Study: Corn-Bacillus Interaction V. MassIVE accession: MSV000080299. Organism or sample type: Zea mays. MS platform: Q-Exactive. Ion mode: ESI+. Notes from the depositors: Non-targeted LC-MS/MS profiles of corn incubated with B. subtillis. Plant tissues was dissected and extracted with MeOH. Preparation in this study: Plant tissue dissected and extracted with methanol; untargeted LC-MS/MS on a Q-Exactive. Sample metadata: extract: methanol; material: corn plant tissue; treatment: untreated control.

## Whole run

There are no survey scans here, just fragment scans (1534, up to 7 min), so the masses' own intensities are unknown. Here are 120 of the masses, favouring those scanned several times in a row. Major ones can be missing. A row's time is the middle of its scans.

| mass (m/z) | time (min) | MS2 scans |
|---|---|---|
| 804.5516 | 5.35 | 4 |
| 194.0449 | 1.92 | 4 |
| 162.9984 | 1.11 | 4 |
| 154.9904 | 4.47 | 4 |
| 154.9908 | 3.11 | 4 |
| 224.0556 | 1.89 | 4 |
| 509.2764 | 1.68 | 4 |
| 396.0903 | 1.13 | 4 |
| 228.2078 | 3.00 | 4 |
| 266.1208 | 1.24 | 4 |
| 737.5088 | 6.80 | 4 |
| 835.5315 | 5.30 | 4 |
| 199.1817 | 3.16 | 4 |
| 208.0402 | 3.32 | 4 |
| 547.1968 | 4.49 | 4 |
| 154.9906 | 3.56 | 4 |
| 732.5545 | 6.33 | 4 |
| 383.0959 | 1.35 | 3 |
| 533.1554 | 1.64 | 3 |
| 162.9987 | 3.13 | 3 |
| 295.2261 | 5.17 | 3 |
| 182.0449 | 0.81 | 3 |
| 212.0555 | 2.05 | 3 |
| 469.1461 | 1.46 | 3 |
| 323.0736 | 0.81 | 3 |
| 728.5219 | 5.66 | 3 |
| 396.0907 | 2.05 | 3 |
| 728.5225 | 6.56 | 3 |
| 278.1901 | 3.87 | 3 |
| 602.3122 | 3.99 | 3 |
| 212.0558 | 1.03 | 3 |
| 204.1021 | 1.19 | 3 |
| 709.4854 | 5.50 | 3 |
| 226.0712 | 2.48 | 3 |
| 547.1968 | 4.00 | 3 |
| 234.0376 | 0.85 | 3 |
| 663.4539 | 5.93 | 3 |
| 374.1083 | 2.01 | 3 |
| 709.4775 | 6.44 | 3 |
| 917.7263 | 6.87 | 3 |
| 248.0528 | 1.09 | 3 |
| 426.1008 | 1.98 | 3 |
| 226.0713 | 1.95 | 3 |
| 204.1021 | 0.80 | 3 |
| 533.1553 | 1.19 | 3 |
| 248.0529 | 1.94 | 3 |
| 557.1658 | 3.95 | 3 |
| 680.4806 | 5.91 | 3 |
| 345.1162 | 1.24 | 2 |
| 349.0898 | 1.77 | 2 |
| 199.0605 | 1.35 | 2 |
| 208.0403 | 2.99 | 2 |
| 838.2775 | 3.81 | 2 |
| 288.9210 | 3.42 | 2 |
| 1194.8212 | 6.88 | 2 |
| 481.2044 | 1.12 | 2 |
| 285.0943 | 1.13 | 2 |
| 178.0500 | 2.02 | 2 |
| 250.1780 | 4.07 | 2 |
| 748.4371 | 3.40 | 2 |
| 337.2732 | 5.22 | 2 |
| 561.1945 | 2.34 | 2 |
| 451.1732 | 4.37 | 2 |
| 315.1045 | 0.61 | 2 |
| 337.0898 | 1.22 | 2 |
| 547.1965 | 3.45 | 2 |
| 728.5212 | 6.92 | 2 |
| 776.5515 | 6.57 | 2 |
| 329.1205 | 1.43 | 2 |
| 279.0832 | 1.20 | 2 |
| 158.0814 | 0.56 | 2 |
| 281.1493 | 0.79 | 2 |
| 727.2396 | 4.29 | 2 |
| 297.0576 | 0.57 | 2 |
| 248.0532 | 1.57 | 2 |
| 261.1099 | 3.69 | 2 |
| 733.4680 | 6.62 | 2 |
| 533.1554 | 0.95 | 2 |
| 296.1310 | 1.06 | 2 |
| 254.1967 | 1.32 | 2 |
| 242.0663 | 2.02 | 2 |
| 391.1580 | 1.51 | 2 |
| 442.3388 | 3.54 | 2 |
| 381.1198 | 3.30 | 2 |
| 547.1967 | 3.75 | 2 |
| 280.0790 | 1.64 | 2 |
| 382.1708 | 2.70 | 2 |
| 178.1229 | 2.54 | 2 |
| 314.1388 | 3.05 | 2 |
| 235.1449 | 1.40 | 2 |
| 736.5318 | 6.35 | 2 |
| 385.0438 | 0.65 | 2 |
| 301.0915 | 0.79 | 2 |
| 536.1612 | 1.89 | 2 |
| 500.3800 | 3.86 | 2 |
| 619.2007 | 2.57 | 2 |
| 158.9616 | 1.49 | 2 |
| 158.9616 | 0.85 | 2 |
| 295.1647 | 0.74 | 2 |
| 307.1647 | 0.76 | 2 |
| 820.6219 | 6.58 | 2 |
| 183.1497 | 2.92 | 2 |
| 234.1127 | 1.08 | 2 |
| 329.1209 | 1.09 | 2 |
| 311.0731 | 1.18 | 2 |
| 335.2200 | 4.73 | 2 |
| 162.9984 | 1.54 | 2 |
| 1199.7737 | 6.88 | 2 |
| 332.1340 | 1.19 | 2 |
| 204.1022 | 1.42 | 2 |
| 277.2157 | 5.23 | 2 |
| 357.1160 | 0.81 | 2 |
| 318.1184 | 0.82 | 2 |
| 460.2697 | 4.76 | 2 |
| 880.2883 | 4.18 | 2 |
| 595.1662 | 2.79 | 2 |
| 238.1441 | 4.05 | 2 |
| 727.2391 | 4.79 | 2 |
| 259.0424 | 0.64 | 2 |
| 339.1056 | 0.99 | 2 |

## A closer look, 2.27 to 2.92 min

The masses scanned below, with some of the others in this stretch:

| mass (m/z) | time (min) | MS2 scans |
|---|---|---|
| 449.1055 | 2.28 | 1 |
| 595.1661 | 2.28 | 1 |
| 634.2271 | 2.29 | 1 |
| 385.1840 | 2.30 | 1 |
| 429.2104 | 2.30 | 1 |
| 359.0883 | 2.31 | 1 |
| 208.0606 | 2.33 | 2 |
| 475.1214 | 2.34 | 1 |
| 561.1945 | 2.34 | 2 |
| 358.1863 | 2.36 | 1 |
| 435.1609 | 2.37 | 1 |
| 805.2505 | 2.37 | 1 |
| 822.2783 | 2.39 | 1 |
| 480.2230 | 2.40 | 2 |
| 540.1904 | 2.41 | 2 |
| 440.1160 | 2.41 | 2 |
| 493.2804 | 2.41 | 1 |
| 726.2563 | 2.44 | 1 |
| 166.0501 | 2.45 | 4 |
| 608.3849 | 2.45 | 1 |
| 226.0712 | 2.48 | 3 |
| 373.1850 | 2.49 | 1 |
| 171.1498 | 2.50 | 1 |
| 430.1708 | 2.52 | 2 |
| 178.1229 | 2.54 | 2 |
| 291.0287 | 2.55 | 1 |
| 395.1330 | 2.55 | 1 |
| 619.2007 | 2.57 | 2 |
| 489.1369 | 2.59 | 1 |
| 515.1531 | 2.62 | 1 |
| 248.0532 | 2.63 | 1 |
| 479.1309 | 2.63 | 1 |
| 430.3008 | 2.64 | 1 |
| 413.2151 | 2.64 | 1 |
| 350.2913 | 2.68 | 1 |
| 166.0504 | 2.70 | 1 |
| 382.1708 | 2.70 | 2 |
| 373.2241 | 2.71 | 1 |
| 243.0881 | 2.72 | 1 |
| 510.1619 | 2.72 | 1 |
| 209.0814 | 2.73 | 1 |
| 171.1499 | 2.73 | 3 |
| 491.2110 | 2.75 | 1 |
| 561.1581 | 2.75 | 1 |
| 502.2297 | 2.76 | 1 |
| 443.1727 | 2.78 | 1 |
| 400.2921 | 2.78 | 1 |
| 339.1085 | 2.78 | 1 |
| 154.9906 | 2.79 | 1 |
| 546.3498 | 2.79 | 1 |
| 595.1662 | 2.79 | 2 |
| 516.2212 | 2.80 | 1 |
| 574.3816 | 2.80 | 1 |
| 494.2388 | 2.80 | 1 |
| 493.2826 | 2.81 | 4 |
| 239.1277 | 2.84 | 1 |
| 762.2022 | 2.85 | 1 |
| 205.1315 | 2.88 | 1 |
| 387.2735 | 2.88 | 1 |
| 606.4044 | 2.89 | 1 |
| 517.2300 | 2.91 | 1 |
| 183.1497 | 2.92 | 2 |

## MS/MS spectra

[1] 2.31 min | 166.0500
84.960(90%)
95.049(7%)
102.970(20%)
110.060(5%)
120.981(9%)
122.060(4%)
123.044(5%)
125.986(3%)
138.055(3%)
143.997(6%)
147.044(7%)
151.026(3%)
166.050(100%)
Best ion formula, uncertain: C8H8NO3+. May be an in-source fragment. Some main peaks are unassigned, so the spectrum may be mixed.

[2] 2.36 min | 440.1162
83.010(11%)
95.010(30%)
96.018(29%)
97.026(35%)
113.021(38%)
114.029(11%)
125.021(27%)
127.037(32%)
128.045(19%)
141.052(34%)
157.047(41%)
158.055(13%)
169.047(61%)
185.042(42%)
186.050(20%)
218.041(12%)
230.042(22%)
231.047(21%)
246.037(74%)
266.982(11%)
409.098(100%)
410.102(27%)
Likely formula C17H23NO11 ([M+Na]+, ion C17H23NNaO11+).
Peak assignments:
83.010: C2H4NaO2+
95.010: C3H4NaO2+
97.026: C3H6NaO2+
113.021: C3H6NaO3+
125.021: C4H6NaO3+
127.037: C4H8NaO3+
141.052: C5H10NaO3+
157.047: C5H10NaO4+
169.047: C6H10NaO4+
185.042: C6H10NaO5+
218.041: C9H9NNaO4+
230.042: C10H9NNaO4+
231.047: C7H12NaO7+
246.037: C10H9NNaO5+
409.098: C16H20NNaO10+•
Candidates for C17H23NO11 [M+Na]+, with the chance of each:
HDM2BOA-glucoside, COc1ccc2c(c1OC)OC(OC1OC(CO)C(O)C(O)C1O)C(=O)N2OC: 0.44
other: 0.56

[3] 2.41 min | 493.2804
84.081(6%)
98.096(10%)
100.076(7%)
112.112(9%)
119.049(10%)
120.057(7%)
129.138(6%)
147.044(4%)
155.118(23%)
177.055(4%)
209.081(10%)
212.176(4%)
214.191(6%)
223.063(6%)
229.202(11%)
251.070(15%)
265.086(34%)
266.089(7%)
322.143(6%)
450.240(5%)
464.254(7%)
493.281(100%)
Likely formula C28H36N4O4 ([M+H]+, ion C28H37N4O4+).
Peak assignments:
84.081: C5H10N+
98.096: C6H12N+
100.076: C5H10NO+
112.112: C7H14N+
119.049: C8H7O+
120.057: C8H8O+•
129.138: C7H17N2+
147.044: C9H7O2+
155.118: C8H15N2O+
177.055: C10H9O3+
209.081: C11H13O4+
212.176: C11H22N3O+
214.191: C11H24N3O+
223.063: C14H9NO2+•
229.202: C11H25N4O+
251.070: C16H11O3+
265.086: C17H13O3+
322.143: C20H20NO3+
450.240: C26H32N3O4+
464.254: C27H34N3O4+
493.281: precursor
Candidates for C28H36N4O4 [M+H]+, with the chance of each:
O=C1C2c3cc(ccc3OC2c2ccc(O)cc2)C2CC(O)=NCCCN1CCCCNCCCN2: 0.27
O=C1CC2NCCCNCCCCN(CCCN1)C(=O)C=Cc1ccc(O)c(c1)Oc1ccc2cc1: 0.15
O=C1CC2NCCCNCCCCN(CCCN1)C(=O)C1c3c(cccc32)OC1c1ccc(O)cc1: 0.14
other: 0.44

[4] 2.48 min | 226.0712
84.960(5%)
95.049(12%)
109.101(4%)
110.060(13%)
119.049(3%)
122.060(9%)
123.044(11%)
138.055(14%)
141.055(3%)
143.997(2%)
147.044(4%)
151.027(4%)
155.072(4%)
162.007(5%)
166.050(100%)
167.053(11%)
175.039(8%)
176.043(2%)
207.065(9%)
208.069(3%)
[M+H]+ of C10H11NO5; best candidate, uncertain: HDMBOA, COc1ccc2c(c1)OC(O)C(=O)N2OC.
Peak assignments:
95.049: C6H7O+
110.060: C6H8NO+
122.060: C7H8NO+
123.044: C7H7O2+
138.055: C7H8NO2+
166.050: C8H8NO3+
Candidates for C10H11NO5 [M+H]+, with the chance of each:
HDMBOA, COc1ccc2c(c1)OC(O)C(=O)N2OC: 0.64
4-hydroxy-2,7-dimethoxy-1,4-benzoxazin-3-one, COc1ccc2c(c1)OC(OC)C(=O)N2O: 0.04
COC(=O)C(=O)Nc1cc(OC)ccc1O (in silico): 0.03
other: 0.29

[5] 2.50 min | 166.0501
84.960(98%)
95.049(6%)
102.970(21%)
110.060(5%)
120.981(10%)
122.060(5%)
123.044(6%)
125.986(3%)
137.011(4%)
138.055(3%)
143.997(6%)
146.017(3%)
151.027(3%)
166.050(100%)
Composition C8H8NO3+; not identified further. May be an in-source fragment. Some main peaks are unassigned, so the spectrum may be mixed.

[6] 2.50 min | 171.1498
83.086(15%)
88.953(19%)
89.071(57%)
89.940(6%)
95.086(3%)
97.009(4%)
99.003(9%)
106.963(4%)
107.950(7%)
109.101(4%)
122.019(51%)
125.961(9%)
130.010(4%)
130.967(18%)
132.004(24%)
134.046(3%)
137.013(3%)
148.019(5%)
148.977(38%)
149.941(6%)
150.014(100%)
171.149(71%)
Best ion formula, uncertain: C9H19N2O+. The call may need more than this one scan. Some main peaks are unassigned, so the spectrum may be mixed.

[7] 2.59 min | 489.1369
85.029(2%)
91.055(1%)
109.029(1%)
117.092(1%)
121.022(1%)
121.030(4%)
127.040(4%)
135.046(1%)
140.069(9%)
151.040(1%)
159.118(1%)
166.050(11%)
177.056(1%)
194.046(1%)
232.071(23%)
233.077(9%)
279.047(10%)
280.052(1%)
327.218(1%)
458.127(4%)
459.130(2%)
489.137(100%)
Small ions: 117.092 C6H13O2+, 109.029 C6H5O2+, 85.029 C4H5O2+.

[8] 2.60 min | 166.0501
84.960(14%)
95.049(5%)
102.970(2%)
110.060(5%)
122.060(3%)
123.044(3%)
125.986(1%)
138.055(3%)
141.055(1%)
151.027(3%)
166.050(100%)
Composition C8H8NO3+; not identified further. May be an in-source fragment.
Peak assignments:
95.049: C6H7O+
110.060: C6H8NO+
122.060: C7H8NO+
123.044: C7H7O2+
138.055: C7H8NO2+
151.027: C7H5NO3+•
166.050: precursor

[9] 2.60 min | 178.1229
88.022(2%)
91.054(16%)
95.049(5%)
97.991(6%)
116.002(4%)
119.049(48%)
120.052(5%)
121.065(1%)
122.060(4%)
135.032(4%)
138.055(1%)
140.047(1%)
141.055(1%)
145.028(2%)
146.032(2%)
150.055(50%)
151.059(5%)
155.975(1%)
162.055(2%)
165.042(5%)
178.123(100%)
Composition C11H16NO+; not identified further.
Peak assignments:
91.054: C7H7+
95.049: C6H7O+
119.049: C8H7O+
122.060: C7H8NO+
178.123: precursor

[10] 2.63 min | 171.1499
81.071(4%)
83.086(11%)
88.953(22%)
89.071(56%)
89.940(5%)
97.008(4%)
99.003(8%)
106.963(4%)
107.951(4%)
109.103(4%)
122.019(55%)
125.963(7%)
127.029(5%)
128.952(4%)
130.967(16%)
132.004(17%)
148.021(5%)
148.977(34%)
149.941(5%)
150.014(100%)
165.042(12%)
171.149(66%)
Best ion formula, uncertain: C9H19N2O+. The call may need more than this one scan. Some main peaks are unassigned, so the spectrum may be mixed.

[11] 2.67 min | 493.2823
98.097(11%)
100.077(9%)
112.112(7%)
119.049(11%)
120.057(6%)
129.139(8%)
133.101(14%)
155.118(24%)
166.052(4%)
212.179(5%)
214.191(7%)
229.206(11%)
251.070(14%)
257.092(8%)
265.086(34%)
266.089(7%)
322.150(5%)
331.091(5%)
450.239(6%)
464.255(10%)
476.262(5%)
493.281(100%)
Tentatively O=C1C2c3cc(ccc3OC2c2ccc(O)cc2)C2CC(O)=NCCCN1CCCCNCCCN2 or a related isomer (C28H36N4O4, [M+H]+).
Peak assignments:
98.097: C6H12N+
112.112: C7H14N+
119.049: C8H7O+
120.057: C8H8O+•
129.139: C7H17N2+
133.101: C10H13+
155.118: C8H15N2O+
166.052: C11H6N2+•
214.191: C11H24N3O+
251.070: C16H11O3+
257.092: C14H13N2O3+
265.086: C17H13O3+
450.239: C26H32N3O4+
464.255: C27H34N3O4+
493.281: precursor
Candidates for C28H36N4O4 [M+H]+, with the chance of each:
O=C1C2c3cc(ccc3OC2c2ccc(O)cc2)C2CC(O)=NCCCN1CCCCNCCCN2: 0.35
O=C1CC2NCCCNCCCCN(CCCN1)C(=O)C=Cc1ccc(O)c(c1)Oc1ccc2cc1: 0.12
O=C1CC2NCCCNCCCCN(CCCN1)C(=O)C1c3c(cccc32)OC1c1ccc(O)cc1: 0.11
O=C1CC2NCCCCNCCCN(CCCN1)C(=O)C1c3cc2ccc3OC1c1ccc(O)cc1: 0.06
other: 0.36

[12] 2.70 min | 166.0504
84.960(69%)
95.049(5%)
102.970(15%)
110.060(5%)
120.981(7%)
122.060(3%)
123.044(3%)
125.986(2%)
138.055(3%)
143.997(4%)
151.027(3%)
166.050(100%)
Likely calcium adduct ion: CaC2H12N3O3+.

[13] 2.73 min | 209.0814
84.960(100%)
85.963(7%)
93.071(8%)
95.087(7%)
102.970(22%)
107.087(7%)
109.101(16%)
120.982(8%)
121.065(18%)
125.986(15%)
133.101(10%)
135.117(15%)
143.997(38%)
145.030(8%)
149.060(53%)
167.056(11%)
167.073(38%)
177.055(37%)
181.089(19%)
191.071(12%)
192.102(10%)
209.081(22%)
Composition C11H13O4+; not identified further. A better scan would help confirm this. Some main peaks are unassigned, so the spectrum may be mixed.

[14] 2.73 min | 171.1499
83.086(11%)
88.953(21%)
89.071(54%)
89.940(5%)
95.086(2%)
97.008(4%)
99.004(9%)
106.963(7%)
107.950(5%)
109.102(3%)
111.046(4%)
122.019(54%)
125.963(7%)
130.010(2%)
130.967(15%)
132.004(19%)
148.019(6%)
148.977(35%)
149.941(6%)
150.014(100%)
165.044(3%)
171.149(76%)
Best ion formula, uncertain: C9H19N2O+. The call may need more than this one scan. Some main peaks are unassigned, so the spectrum may be mixed.

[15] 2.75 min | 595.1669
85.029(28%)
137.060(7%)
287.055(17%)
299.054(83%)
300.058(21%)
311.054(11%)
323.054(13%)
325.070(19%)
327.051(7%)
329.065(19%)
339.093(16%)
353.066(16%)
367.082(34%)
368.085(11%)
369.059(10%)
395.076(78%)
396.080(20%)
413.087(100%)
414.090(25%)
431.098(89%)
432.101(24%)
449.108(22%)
Composition C27H31O15+; not identified further.
Peak assignments:
85.029: C4H5O2+
137.060: C8H9O2+
287.055: C15H11O6+
299.054: C16H11O6+
311.054: C17H11O6+
323.054: C18H11O6+
325.070: C18H13O6+
327.051: C17H11O7+
329.065: C17H13O7+
339.093: C12H19O11+
353.066: C19H13O7+
367.082: C20H15O7+
369.059: C19H13O8+
413.087: C21H17O9+
431.098: C21H19O10+
449.108: C21H21O11+

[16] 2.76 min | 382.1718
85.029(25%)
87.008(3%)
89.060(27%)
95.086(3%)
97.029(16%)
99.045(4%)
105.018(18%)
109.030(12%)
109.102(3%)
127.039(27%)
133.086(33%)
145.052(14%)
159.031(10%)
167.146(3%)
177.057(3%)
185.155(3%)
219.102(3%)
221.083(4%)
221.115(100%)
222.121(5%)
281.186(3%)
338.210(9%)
Likely formula C15H24O10 ([M+NH4]+, ion C15H28NO10+).
Peak assignments:
85.029: C4H5O2+
89.060: C4H9O2+
97.029: C5H5O2+
105.018: C3H5O4+
127.039: C6H7O3+
133.086: C6H13O3+

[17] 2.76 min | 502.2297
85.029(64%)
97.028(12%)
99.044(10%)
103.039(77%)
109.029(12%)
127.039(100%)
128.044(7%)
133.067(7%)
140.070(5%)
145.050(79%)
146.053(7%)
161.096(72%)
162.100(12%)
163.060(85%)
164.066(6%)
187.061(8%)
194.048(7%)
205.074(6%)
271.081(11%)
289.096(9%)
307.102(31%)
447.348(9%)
Likely formula C23H32O11 ([M+NH4]+, ion C23H36NO11+).
Peak assignments:
85.029: C4H5O2+
97.028: C5H5O2+
99.044: C5H7O2+
103.039: C4H7O3+
109.029: C6H5O2+
127.039: C6H7O3+
145.050: C6H9O4+
161.096: C11H13O+
163.060: C6H11O5+
187.061: C8H11O5+
271.081: C12H15O7+
307.102: C12H19O9+

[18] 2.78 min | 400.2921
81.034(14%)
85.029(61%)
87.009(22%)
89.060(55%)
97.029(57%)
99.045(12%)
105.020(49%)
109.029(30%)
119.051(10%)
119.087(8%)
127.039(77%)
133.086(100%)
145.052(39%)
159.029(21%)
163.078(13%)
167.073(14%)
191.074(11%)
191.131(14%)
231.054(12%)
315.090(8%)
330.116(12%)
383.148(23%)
Likely formula C18H38O8 ([M+NH4]+, ion C18H42NO8+). Likely class: Organooxygen compounds. A better scan would help confirm this.
Peak assignments:
81.034: C5H5O+
85.029: C4H5O2+
89.060: C4H9O2+
97.029: C5H5O2+
109.029: C6H5O2+
127.039: C6H7O3+
133.086: C6H13O3+
159.029: C6H7O5+
191.131: C12H17NO+•
Candidates for C18H38O8 [M+NH4]+, with the chance of each:
CC(O)COC(C)COC(C)COC(C)COCCOCCOCCO (in silico): 0.06
CC(CO)OCC(C)OCC(C)OCC(C)OCCOCCOCCO (in silico): 0.05
other: 0.89

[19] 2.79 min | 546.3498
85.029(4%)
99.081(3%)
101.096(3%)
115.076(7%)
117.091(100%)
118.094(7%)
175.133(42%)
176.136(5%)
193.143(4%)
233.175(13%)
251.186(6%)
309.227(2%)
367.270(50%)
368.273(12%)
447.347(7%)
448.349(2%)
Likely formula C24H48O12 ([M+NH4]+, ion C24H52NO12+).
Peak assignments:
85.029: C4H5O2+
115.076: C6H11O2+
117.091: C6H13O2+
175.133: C9H19O3+
193.143: C9H21O4+
233.175: C12H25O4+
251.186: C12H27O5+
367.270: C18H39O7+
Candidates for C24H48O12 [M+NH4]+, with the chance of each:
CC(CO)OCC(C)OCC(C)OCC(C)OCC(C)OCC(C)OC1OC(CO)C(O)C(O)C1O (in silico): 0.08
CC(O)COC(C)COC(C)COC(C)COC(C)COC(C)COC1OC(CO)C(O)C(O)C1O (in silico): 0.08
other: 0.84

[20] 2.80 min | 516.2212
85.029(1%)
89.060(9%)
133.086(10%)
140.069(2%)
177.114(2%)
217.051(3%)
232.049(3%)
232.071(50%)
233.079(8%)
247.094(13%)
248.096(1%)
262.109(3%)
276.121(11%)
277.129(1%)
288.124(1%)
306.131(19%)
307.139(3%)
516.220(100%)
Likely formula C25H35NO9 ([M+Na]+, ion C25H35NNaO9+). Likely class: Benzene and substituted derivatives.
Peak assignments:
89.060: C4H9O2+
133.086: C6H13O3+
217.051: C12H9O4+
232.071: C11H13NaO4+•
233.079: C11H14NaO4+
247.094: C12H16NaO4+
262.109: C14H16NO4+
276.121: C13H19NNaO4+
306.131: C14H21NNaO5+
307.139: C13H23O8+
516.220: precursor
Candidates for C25H35NO9 [M+Na]+, with the chance of each:
COc1cc(C(NCCO)C(CO)Oc2c(OC)cc(C=CCO)cc2OC)cc(OC)c1OC: 0.44
COc1cc(C(C(CO)Oc2c(OC)cc(C=CCO)cc2OC)N(C)CCO)cc(OC)c1O (in silico): 0.04
other: 0.52

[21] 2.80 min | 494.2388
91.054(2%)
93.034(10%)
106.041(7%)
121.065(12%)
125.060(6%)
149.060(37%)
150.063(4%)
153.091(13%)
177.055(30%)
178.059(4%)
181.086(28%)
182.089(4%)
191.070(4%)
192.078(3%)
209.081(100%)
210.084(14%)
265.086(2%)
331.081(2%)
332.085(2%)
Appears at about the same time as scan 20, and the two masses fit one molecule, C25H35NO9, as [M+Na]+ there and [M+H]+ here. So this ion is probably C25H36NO9+.
Peak assignments:
93.034: C6H5O+
121.065: C8H9O+
125.060: C7H9O2+
149.060: C9H9O2+
153.091: C9H13O2+
177.055: C10H9O3+
181.086: C10H13O3+
191.070: C11H11O3+
209.081: C11H13O4+
Candidates for C25H32O9 [M+NH4]+, with the chance of each:
COc1cc(C(OC(C)=O)C(C)Oc2c(OC)cc(C=CCO)cc2OC)cc(OC)c1OC: 0.12
other: 0.88

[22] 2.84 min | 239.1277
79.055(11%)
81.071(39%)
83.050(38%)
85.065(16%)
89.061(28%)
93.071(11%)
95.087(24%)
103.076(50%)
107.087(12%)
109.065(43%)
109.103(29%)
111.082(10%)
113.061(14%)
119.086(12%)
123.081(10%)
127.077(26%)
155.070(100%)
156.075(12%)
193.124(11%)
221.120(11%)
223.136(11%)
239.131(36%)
Composition C13H19O4+; not identified further.
Peak assignments:
79.055: C6H7+
83.050: C5H7O+
85.065: C5H9O+
89.061: C4H9O2+
93.071: C7H9+
103.076: C5H11O2+
109.065: C7H9O+
113.061: C6H9O2+
119.086: C9H11+
155.070: C8H11O3+

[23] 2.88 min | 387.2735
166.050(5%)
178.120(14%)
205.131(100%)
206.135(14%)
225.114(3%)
Composition C20H36N4NaO2+; not identified further.
Peak assignments:
178.120: C9H17NNaO+
205.131: C10H18N2NaO+

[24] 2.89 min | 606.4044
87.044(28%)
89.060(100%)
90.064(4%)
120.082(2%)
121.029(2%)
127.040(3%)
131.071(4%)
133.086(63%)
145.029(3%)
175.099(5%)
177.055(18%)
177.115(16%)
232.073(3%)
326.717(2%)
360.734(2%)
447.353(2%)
Likely formula C27H56O13 ([M+NH4]+, ion C27H60NO13+). Likely class: Organooxygen compounds.
Peak assignments:
87.044: C4H7O2+
89.060: C4H9O2+
131.071: C6H11O3+
133.086: C6H13O3+
177.055: C10H9O3+
177.115: C11H15NO+•

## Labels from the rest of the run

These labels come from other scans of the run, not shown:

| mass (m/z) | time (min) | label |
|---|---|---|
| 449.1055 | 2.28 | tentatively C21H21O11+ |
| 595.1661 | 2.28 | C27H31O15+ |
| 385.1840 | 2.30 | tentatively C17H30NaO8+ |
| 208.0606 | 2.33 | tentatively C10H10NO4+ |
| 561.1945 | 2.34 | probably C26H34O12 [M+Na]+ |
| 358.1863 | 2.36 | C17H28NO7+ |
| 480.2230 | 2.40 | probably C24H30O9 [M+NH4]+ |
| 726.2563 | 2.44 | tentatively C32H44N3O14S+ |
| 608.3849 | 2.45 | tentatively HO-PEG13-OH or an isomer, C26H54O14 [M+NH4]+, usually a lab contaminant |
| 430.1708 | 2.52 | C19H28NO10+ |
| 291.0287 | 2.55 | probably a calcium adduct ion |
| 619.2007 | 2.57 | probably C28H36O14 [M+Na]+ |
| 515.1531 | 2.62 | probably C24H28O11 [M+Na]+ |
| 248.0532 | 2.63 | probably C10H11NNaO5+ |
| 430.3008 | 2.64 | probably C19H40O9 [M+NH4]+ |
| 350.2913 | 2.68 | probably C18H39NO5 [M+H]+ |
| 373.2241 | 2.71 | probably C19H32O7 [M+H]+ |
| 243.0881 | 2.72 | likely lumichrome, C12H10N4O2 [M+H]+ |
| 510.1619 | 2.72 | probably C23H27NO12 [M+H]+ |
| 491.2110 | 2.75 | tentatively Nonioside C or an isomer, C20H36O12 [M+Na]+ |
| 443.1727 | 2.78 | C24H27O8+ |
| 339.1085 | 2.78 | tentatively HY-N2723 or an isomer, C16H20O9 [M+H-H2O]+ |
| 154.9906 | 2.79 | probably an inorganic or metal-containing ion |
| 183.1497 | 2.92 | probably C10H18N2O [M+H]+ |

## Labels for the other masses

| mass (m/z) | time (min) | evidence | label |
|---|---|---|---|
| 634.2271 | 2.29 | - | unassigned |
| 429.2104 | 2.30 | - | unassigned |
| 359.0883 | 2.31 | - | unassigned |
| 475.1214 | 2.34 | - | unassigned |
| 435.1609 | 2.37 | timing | probably [M+NH4]+ of the molecule that gives 440.1160 (C17H23NO11) |
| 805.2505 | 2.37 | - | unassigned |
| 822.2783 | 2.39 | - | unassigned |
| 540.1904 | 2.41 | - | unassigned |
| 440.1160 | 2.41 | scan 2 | probably C17H23NO11 [M+Na]+ |
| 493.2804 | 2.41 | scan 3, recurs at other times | probably C28H36N4O4 [M+H]+ (perhaps background, or a peak's tail) |
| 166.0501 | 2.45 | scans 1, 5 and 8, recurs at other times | tentatively C8H8NO3+ (the spectrum may be mixed) (perhaps background, or a peak's tail) |
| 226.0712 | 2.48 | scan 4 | tentatively HDMBOA, C10H11NO5 [M+H]+ |
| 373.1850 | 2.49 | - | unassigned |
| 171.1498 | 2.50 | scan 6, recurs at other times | tentatively C9H19N2O+ (the spectrum may be mixed) (perhaps background, or a peak's tail) |
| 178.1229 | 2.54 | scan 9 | C11H16NO+ |
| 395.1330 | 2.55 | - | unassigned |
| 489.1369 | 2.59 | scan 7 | unassigned |
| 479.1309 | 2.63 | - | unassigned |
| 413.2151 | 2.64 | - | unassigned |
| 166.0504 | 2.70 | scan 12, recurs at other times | probably a calcium adduct ion (perhaps background, or a peak's tail) |
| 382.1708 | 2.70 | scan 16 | probably C15H24O10 [M+NH4]+ |
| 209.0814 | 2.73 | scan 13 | probably C11H13O4+ (the spectrum may be mixed) |
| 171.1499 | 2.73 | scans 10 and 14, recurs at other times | tentatively C9H19N2O+ (the spectrum may be mixed) (perhaps background, or a peak's tail) |
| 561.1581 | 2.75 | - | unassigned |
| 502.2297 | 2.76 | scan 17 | probably C23H32O11 [M+NH4]+ |
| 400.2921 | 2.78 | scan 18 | probably C18H38O8 [M+NH4]+ |
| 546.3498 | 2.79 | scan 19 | probably C24H48O12 [M+NH4]+ |
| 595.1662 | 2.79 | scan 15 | C27H31O15+ |
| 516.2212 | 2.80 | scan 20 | probably C25H35NO9 [M+Na]+ |
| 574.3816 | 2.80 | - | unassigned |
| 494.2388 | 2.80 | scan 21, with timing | probably [M+H]+ of the molecule that gives 516.2212 (C25H35NO9) |
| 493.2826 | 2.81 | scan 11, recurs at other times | tentatively O=C1C2c3cc(ccc3OC2c2ccc(O)cc2)C2CC(O)=NCCCN1CCCCNCCCN2 or an isomer, C28H36N4O4 [M+H]+ (perhaps background, or a peak's tail) |
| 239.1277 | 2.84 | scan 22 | C13H19O4+ |
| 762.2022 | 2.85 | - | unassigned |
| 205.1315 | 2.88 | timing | probably [M+Na]+ of the molecule that gives 183.1497 (C10H18N2O) |
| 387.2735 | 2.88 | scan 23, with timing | probably [2M+Na]+ of the molecule that gives 183.1497 (C10H18N2O) |
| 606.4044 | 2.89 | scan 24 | probably C27H56O13 [M+NH4]+ |
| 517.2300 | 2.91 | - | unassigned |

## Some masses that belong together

- At 2.41 min, 2 masses probably come from one molecule, C17H23NO11: 440.1160 [M+Na]+ and 435.1609 [M+NH4]+.
- At 2.80 min, 2 masses probably come from one molecule, C25H35NO9: 516.2212 [M+Na]+ and 494.2388 [M+H]+.
- At 2.92 min, 3 masses probably come from one molecule, C10H18N2O: 183.1497 [M+H]+, 205.1315 [M+Na]+ and 387.2735 [2M+Na]+.